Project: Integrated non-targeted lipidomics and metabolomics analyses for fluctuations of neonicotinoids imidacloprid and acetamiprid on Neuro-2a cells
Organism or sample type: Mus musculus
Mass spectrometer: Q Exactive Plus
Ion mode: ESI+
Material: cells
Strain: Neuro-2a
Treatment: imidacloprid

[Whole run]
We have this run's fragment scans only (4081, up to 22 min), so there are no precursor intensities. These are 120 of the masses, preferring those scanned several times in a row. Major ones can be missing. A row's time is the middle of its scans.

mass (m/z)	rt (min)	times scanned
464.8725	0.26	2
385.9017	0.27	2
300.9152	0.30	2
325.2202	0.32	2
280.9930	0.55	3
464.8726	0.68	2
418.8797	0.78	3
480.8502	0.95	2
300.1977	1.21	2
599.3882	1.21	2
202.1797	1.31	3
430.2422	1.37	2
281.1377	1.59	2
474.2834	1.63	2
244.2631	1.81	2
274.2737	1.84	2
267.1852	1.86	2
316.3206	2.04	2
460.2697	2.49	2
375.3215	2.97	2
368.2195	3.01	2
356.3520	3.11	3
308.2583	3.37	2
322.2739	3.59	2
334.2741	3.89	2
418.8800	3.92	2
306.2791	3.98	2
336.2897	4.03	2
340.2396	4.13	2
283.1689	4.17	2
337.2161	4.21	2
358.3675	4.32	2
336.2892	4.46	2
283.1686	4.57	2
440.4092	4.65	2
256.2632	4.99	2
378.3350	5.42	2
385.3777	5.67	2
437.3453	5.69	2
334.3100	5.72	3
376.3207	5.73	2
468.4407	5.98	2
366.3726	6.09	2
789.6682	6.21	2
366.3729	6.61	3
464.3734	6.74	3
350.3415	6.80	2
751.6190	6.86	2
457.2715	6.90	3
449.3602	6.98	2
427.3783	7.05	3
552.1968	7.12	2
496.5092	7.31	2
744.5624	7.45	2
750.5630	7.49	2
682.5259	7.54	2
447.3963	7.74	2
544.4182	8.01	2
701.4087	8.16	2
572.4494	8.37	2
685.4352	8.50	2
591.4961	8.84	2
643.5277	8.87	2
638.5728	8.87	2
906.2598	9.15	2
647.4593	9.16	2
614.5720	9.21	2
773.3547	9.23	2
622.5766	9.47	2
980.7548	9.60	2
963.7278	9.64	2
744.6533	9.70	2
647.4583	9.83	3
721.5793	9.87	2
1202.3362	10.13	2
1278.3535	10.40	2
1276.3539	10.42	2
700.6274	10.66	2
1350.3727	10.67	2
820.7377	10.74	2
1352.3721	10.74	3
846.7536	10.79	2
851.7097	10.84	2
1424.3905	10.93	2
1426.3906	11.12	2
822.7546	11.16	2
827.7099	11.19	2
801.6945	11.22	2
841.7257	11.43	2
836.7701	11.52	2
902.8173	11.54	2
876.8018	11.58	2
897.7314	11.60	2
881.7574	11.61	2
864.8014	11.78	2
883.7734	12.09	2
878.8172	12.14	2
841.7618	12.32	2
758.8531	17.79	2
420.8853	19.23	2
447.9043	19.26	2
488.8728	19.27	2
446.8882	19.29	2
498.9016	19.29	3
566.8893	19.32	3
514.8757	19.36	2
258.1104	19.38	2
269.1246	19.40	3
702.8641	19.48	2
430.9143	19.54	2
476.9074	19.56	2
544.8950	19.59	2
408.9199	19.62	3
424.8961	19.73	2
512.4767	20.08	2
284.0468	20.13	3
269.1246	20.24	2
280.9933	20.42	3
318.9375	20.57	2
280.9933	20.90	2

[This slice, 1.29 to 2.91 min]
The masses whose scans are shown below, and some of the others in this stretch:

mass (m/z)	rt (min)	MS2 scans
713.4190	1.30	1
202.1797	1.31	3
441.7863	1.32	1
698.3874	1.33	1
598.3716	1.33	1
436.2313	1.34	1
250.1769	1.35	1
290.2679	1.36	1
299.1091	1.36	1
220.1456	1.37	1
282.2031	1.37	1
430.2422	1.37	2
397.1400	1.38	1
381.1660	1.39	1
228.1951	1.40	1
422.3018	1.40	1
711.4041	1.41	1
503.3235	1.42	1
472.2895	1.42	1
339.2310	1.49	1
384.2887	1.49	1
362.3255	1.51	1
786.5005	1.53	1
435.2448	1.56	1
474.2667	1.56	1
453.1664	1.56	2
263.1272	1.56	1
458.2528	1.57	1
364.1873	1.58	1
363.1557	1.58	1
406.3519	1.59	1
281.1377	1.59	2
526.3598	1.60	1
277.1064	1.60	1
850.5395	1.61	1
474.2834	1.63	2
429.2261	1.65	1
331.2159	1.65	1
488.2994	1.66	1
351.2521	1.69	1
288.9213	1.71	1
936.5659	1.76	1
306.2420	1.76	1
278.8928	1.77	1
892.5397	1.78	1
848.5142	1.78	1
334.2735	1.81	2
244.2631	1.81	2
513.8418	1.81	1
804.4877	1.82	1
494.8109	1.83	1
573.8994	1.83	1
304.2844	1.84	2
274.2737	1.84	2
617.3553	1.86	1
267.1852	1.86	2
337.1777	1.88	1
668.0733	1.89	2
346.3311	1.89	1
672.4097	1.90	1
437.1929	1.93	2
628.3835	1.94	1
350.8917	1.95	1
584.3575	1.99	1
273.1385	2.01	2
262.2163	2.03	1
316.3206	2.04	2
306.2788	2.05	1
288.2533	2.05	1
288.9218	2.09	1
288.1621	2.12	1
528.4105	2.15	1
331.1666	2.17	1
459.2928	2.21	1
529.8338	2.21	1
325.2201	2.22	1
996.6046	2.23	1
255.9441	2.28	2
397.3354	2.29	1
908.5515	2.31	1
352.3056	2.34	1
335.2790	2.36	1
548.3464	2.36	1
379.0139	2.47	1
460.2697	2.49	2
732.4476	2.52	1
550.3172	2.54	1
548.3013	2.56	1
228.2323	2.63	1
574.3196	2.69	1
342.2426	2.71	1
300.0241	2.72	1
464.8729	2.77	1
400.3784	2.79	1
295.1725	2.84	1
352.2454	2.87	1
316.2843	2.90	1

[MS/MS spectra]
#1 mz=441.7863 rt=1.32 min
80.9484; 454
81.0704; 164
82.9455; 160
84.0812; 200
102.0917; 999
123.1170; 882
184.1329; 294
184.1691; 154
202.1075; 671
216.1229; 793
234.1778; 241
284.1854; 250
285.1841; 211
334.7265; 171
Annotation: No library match. Formula: undetermined. Small ions: 102.0917 C5H12NO+, 84.0812 C5H10N+, 81.0704 C6H9+.

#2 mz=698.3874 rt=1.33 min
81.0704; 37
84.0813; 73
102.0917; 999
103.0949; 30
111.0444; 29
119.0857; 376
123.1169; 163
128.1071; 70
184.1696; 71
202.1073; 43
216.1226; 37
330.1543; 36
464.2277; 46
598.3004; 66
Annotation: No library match. Tentative formulas, best first: C39H56NO10+ 0.08. Small ions: 119.0857 C9H11+, 102.0917 C5H12NO+, 84.0813 C5H10N+.

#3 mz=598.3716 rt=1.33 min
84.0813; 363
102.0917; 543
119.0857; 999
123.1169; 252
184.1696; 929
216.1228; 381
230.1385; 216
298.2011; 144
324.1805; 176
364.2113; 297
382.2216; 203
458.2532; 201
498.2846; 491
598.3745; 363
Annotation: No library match. Tentative formulas, best first: C28H57NO10P+ 0.42; C35H52NO7+ 0.15. Small ions: 119.0857 C9H11+, 102.0917 C5H12NO+, 84.0813 C5H10N+.

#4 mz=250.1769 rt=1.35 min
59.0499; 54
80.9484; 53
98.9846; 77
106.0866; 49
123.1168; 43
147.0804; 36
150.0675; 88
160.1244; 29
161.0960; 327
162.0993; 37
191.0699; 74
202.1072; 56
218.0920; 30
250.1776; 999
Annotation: Composition C13H25NNaO2+; not identified further. This ion alone may not settle the call.

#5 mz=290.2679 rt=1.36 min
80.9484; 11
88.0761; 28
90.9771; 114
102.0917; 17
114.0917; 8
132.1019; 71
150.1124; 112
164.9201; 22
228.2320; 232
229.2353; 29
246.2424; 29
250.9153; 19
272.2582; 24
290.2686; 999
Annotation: Tentatively decyl-tris(2-hydroxyethyl)azanium, CCCCCCCCCC[N+](CCO)(CCO)CCO or a related isomer (C16H36NO3, [M]+). Estimated probability 0.53.
Peaks: 290.2686: precursor | 272.2582: C16H34NO2+ (H2O lost) | 246.2424: C14H32NO2+ (C2H4O lost) | 228.2320: C14H30NO+ (C2H6O2 lost) | 150.1124: C6H16NO3+ (C10H20 lost) | 132.1019: C6H14NO2+ (C10H22O lost) | 102.0917: C5H12NO+ (C11H24O2 lost) | 88.0761: C4H10NO+

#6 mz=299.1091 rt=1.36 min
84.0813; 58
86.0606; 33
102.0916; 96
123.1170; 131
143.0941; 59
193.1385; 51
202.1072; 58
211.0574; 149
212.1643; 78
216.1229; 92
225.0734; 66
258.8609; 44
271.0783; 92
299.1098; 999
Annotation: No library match. Formula: undetermined. Losses from the precursor: C2H4 to 271.0783. Small ions: 86.0606 C4H8NO+, 84.0813 C5H10N+.

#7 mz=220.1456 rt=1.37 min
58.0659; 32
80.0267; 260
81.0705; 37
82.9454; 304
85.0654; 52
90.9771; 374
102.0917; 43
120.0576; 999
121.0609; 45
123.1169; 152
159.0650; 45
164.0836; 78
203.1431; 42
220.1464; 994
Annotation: C11H23ClNO+; most likely C11H22ClNO as [M+H]+. No structure assigned. Estimated probability 0.74.
Peaks: 220.1464: precursor | 164.0836: C7H15ClNO+ (C4H8 lost) | 120.0576: C5H11ClN+ (C6H12O lost) | 102.0917: C5H12NO+ (C6H11Cl lost) | 85.0654: C5H9O+ (C6H14ClN lost) | 80.0267: C2H7ClN+ (C9H16O lost)
Ranked candidates for C11H22ClNO [M+H]+: CC1(C)CC(O)CC(C)(C)N1CCCl (in silico) 0.18 | something else 0.82

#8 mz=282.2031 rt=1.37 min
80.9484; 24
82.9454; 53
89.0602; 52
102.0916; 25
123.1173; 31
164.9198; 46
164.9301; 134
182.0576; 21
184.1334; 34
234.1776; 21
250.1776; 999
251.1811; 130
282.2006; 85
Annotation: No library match. Formula: undetermined. Losses from the precursor: CH4O to 250.1776. Small ions: 89.0602 C4H9O2+.

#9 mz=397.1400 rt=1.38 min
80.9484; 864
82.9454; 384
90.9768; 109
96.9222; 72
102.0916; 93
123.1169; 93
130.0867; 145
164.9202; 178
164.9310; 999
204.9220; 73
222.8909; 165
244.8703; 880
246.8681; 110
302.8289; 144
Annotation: Best ion formula, uncertain: C21H26KO5+. This ion alone may not settle the call. Some main peaks are unassigned, so the spectrum may be mixed.

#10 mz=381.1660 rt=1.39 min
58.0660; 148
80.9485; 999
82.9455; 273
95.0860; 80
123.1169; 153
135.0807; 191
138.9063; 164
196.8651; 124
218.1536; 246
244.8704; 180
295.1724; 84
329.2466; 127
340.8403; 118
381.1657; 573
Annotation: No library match. Formula: undetermined. Small ions: 135.0807 C9H11O+, 95.0860 C7H11+, 58.0660 C3H8N+.

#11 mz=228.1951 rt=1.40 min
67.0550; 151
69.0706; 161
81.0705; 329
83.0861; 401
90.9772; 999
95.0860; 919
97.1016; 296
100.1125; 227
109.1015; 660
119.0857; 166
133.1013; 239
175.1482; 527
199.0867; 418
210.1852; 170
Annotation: Composition C13H26NO2+; not identified further. Estimated probability 1.00.
Peaks: 210.1852: C13H24NO+ (H2O lost) | 175.1482: C13H19+ (2 H2O + NH3 lost) | 133.1013: C10H13+ | 119.0857: C9H11+ | 109.1015: C8H13+ (C5H13NO2 lost) | 100.1125: C6H14N+ (C7H12O2 lost) | 97.1016: C7H13+ (C6H13NO2 lost) | 95.0860: C7H11+ (C6H15NO2 lost) | 83.0861: C6H11+ (C7H15NO2 lost) | 81.0705: C6H9+ (C7H17NO2 lost) | 69.0706: C5H9+ (C8H17NO2 lost) | 67.0550: C5H7+ (C8H19NO2 lost)

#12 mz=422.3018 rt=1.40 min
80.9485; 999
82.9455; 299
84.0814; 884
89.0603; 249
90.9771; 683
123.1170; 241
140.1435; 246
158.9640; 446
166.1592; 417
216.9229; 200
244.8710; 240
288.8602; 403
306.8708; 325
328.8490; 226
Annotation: Best ion formula, uncertain: C23H45KNO3+. This ion alone may not settle the call. Some main peaks are unassigned, so the spectrum may be mixed.

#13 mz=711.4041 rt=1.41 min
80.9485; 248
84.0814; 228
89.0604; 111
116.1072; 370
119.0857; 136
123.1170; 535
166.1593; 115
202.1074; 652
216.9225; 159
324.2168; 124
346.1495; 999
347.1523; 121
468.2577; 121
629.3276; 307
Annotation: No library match. Formula: undetermined. Small ions: 166.1593 C11H20N+, 119.0857 C9H11+, 116.1072 C6H14NO+, 89.0604 C4H9O2+, 84.0814 C5H10N+.

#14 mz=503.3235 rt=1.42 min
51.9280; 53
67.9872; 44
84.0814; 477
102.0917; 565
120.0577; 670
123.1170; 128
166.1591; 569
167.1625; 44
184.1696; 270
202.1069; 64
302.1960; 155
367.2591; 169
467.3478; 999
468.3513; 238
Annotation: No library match. Formula: undetermined. Losses from the precursor: HCl to 467.3478. Small ions: 166.1591 C11H20N+, 102.0917 C5H12NO+, 84.0814 C5H10N+.

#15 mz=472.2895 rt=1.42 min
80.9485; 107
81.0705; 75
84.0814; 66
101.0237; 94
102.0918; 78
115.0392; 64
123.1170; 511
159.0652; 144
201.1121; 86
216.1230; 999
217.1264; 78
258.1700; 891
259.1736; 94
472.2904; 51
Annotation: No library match. Tentative formulas, best first: C24H42NO8+ 0.68. Under C24H42NO8+: peaks explained: 258.1700 C13H24NO4+, 216.1230 C10H18NO4+, 201.1121 C10H17O4+, 159.0652 C7H11O4+, 115.0392 C5H7O3+, 101.0237 C4H5O3+, 81.0705 C6H9+.

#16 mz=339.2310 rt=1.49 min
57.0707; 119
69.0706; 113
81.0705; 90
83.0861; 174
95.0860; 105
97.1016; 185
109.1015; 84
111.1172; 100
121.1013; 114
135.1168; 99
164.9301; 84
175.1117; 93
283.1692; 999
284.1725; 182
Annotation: Best ion formula, uncertain: C23H31O2+. This scan alone may not settle the call. Estimated probability 0.89.
Peaks: 283.1692: C19H23O2+ (C4H8 lost) | 175.1117: C12H15O+ (C11H16O lost) | 135.1168: C10H15+ | 121.1013: C9H13+ | 111.1172: C8H15+ | 109.1015: C8H13+ | 97.1016: C7H13+ | 95.0860: C7H11+ | 83.0861: C6H11+ | 81.0705: C6H9+ | 69.0706: C5H9+ | 57.0707: C4H9+

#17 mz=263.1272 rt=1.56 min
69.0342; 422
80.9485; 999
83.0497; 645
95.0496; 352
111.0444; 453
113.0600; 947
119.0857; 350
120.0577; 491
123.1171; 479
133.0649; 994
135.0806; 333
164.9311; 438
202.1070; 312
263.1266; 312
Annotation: Best ion formula, uncertain: C15H19O4+. This ion alone may not settle the call. Estimated probability 0.63.
Peaks: 263.1266: precursor | 135.0806: C9H11O+ (C6H8O3 lost) | 133.0649: C9H9O+ (C6H10O3 lost) | 120.0577: C8H8O+• | 119.0857: C9H11+ (C6H8O4 lost) | 113.0600: C6H9O2+ (C9H10O2 lost) | 111.0444: C6H7O2+ (C9H12O2 lost) | 95.0496: C6H7O+ (C9H12O3 lost) | 83.0497: C5H7O+ (C10H12O3 lost) | 69.0342: C4H5O+ (C11H14O3 lost)

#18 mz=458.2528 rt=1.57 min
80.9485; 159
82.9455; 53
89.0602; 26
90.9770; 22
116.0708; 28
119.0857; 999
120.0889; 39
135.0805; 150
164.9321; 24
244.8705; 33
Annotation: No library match. Tentative formulas, best first: C26H36NO6+ 0.47. Small ions: 119.0857 C9H11+.

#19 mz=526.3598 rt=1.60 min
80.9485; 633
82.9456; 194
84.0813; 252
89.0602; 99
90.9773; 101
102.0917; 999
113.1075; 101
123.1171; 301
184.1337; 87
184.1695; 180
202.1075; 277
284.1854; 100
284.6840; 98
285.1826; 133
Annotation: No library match. Formula: undetermined. Small ions: 113.1075 C6H13N2+, 102.0917 C5H12NO+, 89.0602 C4H9O2+, 84.0813 C5H10N+.

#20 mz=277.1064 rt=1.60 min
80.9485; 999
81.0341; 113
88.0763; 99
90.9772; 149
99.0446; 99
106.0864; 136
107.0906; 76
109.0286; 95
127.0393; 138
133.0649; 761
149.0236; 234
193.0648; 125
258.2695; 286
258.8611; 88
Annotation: Best ion formula, uncertain: C15H17O5+.

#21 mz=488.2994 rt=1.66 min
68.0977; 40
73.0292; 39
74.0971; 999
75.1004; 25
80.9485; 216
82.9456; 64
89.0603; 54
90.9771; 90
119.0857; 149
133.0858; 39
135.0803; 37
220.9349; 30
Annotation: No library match. Tentative formulas, best first: C28H42NO6+ 0.47; C21H47NO9P+ 0.09. Small ions: 119.0857 C9H11+, 89.0603 C4H9O2+, 74.0971 C4H12N+.

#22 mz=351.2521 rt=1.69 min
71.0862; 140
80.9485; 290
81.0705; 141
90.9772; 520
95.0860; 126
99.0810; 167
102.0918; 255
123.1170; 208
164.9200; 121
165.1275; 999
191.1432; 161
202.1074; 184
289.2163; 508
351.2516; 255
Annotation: Best ion formula, uncertain: C21H35O4+. Estimated probability 0.65.
Peaks: 351.2516: precursor | 289.2163: C19H29O2+ (C2H6O2 lost) | 191.1432: C13H19O+ (C8H16O3 lost) | 165.1275: C11H17O+ (C10H18O3 lost) | 99.0810: C6H11O+ | 95.0860: C7H11+ | 81.0705: C6H9+ | 71.0862: C5H11+
Ranked candidates for C21H34O4 [M+H]+: COC(=O)C1(C)CCCC2(C)C3CCC4CC3(CCC12)CC4(O)OC 0.07 | COC12CCC3C(CCC4C(C)(C(=O)O)CCCC34C)(CC1(C)O)C2 0.04 | something else 0.89

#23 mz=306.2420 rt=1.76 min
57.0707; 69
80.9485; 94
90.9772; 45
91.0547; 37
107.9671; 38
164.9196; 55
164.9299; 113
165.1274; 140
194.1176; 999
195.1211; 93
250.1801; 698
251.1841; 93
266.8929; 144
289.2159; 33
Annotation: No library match. Tentative formulas, best first: C19H32NO2+ 0.72. Under C19H32NO2+: assigned product ions: 250.1801 C15H24NO2+, 194.1176 C11H16NO2+, 165.1274 C11H17O+, 57.0707 C4H9+. Losses from the precursor: C4H8 to 250.1801.

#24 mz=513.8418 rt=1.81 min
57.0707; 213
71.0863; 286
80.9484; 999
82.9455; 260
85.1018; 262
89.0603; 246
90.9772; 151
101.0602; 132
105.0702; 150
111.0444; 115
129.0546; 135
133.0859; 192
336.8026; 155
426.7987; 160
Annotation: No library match. Formula: undetermined. Small ions: 111.0444 C6H7O2+, 105.0702 C8H9+, 101.0602 C5H9O2+, 89.0603 C4H9O2+, 85.1018 C6H13+, 71.0863 C5H11+, 57.0707 C4H9+.

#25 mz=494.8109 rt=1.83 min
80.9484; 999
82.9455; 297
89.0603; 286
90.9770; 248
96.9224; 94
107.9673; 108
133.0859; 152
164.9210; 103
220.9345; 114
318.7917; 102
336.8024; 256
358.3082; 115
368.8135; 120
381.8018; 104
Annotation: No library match. Formula: undetermined. Small ions: 89.0603 C4H9O2+.

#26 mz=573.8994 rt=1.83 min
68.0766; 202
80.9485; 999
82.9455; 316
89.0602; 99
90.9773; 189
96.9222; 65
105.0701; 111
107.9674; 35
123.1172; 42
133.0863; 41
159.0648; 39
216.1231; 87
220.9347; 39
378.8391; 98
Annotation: Likely inorganic or metal-containing ion. Estimated probability 0.80.

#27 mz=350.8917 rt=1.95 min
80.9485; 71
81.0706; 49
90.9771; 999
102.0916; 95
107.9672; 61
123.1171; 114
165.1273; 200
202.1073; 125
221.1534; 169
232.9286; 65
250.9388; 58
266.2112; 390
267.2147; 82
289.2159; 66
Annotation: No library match. Formula: undetermined. Small ions: 102.0916 C5H12NO+.

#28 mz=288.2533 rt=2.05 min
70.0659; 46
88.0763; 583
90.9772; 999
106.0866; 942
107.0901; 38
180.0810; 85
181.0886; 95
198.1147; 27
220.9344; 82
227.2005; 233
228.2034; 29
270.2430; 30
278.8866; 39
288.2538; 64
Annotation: Lauryl diethanolamide, CCCCCCCCCCCC(=O)N(CCO)CCO or a close isomer (C16H33NO3, [M+H]+). Estimated probability 0.94. Class: Fatty Acyls.
Peaks: 288.2538: precursor | 227.2005: C14H27O2+ (C2H7NO lost) | 106.0866: C4H12NO2+ (C12H22O lost) | 88.0763: C4H10NO+ | 70.0659: C4H8N+

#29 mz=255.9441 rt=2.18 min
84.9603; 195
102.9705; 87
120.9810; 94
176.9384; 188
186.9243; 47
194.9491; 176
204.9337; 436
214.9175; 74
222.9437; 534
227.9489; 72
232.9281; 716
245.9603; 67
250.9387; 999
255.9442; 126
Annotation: Likely inorganic or metal-containing ion. Estimated probability 0.80.

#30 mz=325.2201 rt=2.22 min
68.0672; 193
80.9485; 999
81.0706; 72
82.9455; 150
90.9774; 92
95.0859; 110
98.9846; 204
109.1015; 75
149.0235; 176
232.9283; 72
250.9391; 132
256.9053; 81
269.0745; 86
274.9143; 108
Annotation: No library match. Formula: undetermined. Small ions: 109.1015 C8H13+, 95.0859 C7H11+, 81.0706 C6H9+.

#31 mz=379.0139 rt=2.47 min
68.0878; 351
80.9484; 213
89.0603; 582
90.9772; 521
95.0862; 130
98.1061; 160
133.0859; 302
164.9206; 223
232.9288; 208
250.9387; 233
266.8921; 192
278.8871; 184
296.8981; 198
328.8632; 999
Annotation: Likely inorganic or metal-containing ion. Estimated probability 0.80.

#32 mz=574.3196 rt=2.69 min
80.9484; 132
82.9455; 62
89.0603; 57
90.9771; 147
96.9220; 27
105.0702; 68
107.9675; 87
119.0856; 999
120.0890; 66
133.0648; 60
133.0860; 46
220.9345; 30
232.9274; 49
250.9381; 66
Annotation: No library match. Formula: undetermined. Small ions: 119.0856 C9H11+, 105.0702 C8H9+, 89.0603 C4H9O2+.

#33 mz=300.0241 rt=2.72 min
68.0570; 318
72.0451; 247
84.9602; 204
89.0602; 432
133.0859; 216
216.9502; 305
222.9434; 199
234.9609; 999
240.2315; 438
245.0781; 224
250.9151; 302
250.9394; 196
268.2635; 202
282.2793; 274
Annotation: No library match. Formula: undetermined. Small ions: 89.0602 C4H9O2+, 72.0451 C3H6NO+.

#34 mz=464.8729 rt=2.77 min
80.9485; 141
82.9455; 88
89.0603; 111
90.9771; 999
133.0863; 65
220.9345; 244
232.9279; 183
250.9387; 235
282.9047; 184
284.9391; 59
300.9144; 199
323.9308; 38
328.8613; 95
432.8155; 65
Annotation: Likely inorganic or metal-containing ion. Estimated probability 0.80.

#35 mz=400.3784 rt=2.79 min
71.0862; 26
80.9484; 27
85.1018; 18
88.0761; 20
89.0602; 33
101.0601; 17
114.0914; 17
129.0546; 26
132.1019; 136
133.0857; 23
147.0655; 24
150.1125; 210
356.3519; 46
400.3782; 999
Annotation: Best ion formula, uncertain: C24H50NO3+. Estimated probability 0.55.
Peaks: 400.3782: precursor | 356.3519: C22H46NO2+ (C2H4O lost) | 150.1125: C6H16NO3+ | 132.1019: C6H14NO2+ | 129.0546: C6H9O3+ | 114.0914: C6H12NO+ | 101.0601: C5H9O2+ | 88.0761: C4H10NO+ | 85.1018: C6H13+ | 71.0862: C5H11+

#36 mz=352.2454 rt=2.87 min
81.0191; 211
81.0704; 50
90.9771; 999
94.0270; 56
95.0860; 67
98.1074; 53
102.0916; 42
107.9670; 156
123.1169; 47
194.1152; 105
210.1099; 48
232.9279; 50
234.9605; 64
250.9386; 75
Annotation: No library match. Formula: undetermined. Small ions: 95.0860 C7H11+, 81.0704 C6H9+.

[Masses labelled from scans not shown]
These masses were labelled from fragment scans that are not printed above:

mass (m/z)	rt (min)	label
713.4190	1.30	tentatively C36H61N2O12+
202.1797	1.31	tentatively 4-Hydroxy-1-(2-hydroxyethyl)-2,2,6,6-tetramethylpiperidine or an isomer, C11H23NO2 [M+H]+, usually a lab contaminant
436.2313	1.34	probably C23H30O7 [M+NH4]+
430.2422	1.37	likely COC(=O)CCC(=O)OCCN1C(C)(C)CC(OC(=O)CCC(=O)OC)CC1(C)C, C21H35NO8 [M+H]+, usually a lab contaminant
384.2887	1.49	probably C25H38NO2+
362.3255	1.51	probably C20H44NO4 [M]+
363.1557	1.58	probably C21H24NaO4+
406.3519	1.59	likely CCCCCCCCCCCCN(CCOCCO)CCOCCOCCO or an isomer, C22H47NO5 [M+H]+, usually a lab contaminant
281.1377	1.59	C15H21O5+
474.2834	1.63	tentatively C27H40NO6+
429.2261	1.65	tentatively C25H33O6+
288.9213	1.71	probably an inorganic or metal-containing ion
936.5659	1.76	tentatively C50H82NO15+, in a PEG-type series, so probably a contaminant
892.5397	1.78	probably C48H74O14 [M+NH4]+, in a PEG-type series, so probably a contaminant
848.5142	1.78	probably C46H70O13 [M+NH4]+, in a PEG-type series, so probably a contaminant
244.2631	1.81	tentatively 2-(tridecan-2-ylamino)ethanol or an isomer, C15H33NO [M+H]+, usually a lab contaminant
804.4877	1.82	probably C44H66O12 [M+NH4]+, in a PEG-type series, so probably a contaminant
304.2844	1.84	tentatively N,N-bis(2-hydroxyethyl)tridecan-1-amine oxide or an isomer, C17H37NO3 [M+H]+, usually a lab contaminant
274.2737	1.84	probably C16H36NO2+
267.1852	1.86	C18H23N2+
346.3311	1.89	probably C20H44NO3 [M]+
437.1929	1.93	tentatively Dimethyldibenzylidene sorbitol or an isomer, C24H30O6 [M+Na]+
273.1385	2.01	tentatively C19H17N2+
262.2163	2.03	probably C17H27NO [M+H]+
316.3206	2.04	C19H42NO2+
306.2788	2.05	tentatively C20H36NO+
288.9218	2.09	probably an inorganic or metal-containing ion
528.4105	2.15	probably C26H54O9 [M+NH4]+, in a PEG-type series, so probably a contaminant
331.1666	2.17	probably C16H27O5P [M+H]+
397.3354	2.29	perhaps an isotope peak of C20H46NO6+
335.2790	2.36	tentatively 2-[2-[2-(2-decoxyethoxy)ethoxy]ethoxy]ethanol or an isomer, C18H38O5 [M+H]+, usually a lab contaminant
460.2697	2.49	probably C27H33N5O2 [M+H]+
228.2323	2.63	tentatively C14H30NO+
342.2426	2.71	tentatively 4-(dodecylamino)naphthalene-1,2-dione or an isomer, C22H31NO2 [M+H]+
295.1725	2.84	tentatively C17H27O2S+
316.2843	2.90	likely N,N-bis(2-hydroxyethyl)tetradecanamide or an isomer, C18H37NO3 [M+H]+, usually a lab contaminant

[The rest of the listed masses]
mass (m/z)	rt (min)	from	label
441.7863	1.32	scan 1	unknown
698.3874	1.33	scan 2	unknown
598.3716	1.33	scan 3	unknown
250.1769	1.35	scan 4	probably C13H25NNaO2+
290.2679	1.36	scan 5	tentatively decyl-tris(2-hydroxyethyl)azanium or an isomer, C16H36NO3 [M]+, usually a lab contaminant
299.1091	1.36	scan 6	unknown
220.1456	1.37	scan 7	probably C11H22ClNO [M+H]+
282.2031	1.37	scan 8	unknown
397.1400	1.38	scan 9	tentatively C21H26KO5+ (the spectrum may be mixed)
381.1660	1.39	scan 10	unknown
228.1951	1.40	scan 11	C13H26NO2+
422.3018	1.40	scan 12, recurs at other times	tentatively C23H45KNO3+ (the spectrum may be mixed) (perhaps background, or a peak's tail)
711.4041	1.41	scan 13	unknown
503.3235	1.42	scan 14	unknown
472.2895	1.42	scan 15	unknown
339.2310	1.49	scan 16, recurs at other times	tentatively C23H31O2+ (perhaps background, or a peak's tail)
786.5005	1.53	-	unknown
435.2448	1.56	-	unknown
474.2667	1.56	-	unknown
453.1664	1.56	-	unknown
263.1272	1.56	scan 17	tentatively C15H19O4+
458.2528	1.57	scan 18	unknown
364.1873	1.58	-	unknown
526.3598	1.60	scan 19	unknown
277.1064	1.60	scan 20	tentatively C15H17O5+
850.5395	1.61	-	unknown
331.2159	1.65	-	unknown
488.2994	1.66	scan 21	unknown
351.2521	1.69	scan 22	tentatively C21H35O4+
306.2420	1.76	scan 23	unknown
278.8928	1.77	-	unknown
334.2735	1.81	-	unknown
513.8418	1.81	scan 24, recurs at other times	unknown (perhaps background, or a peak's tail)
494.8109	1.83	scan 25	unknown
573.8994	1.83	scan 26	probably an inorganic or metal-containing ion
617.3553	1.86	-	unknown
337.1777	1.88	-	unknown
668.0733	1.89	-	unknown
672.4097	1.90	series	probably a PEG-type polymer or detergent, one of a series with steps of C2H4O
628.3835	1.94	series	probably a PEG-type polymer or detergent, one of a series with steps of C2H4O
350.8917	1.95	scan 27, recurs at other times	unknown (perhaps background, or a peak's tail)
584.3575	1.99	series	probably a PEG-type polymer or detergent, one of a series with steps of C2H4O
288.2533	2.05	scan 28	Lauryl diethanolamide or an isomer, C16H33NO3 [M+H]+, usually a lab contaminant
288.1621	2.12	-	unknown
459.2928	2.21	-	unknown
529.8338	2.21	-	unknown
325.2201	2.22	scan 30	unknown
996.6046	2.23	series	probably a PEG-type polymer or detergent, one of a series with steps of C2H4O
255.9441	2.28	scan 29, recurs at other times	probably an inorganic or metal-containing ion (perhaps background, or a peak's tail)
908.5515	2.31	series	probably a PEG-type polymer or detergent, one of a series with steps of C2H4O
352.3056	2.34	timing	probably [M+NH4]+ of the molecule that gives 335.2790 (C18H38O5), usually a lab contaminant
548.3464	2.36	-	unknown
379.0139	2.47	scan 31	probably an inorganic or metal-containing ion
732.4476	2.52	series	probably a PEG-type polymer or detergent, one of a series with steps of C2H4O
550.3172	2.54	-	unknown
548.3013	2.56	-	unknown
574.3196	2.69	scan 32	unknown
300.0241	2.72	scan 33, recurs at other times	unknown (perhaps background, or a peak's tail)
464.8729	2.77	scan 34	probably an inorganic or metal-containing ion
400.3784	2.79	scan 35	tentatively C24H50NO3+
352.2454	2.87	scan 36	unknown

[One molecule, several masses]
- At 2.36 min, 2 masses probably come from one molecule, tentatively 2-[2-[2-(2-decoxyethoxy)ethoxy]ethoxy]ethanol or an isomer (C18H38O5), usually a lab contaminant: 335.2790 [M+H]+ and 352.3056 [M+NH4]+.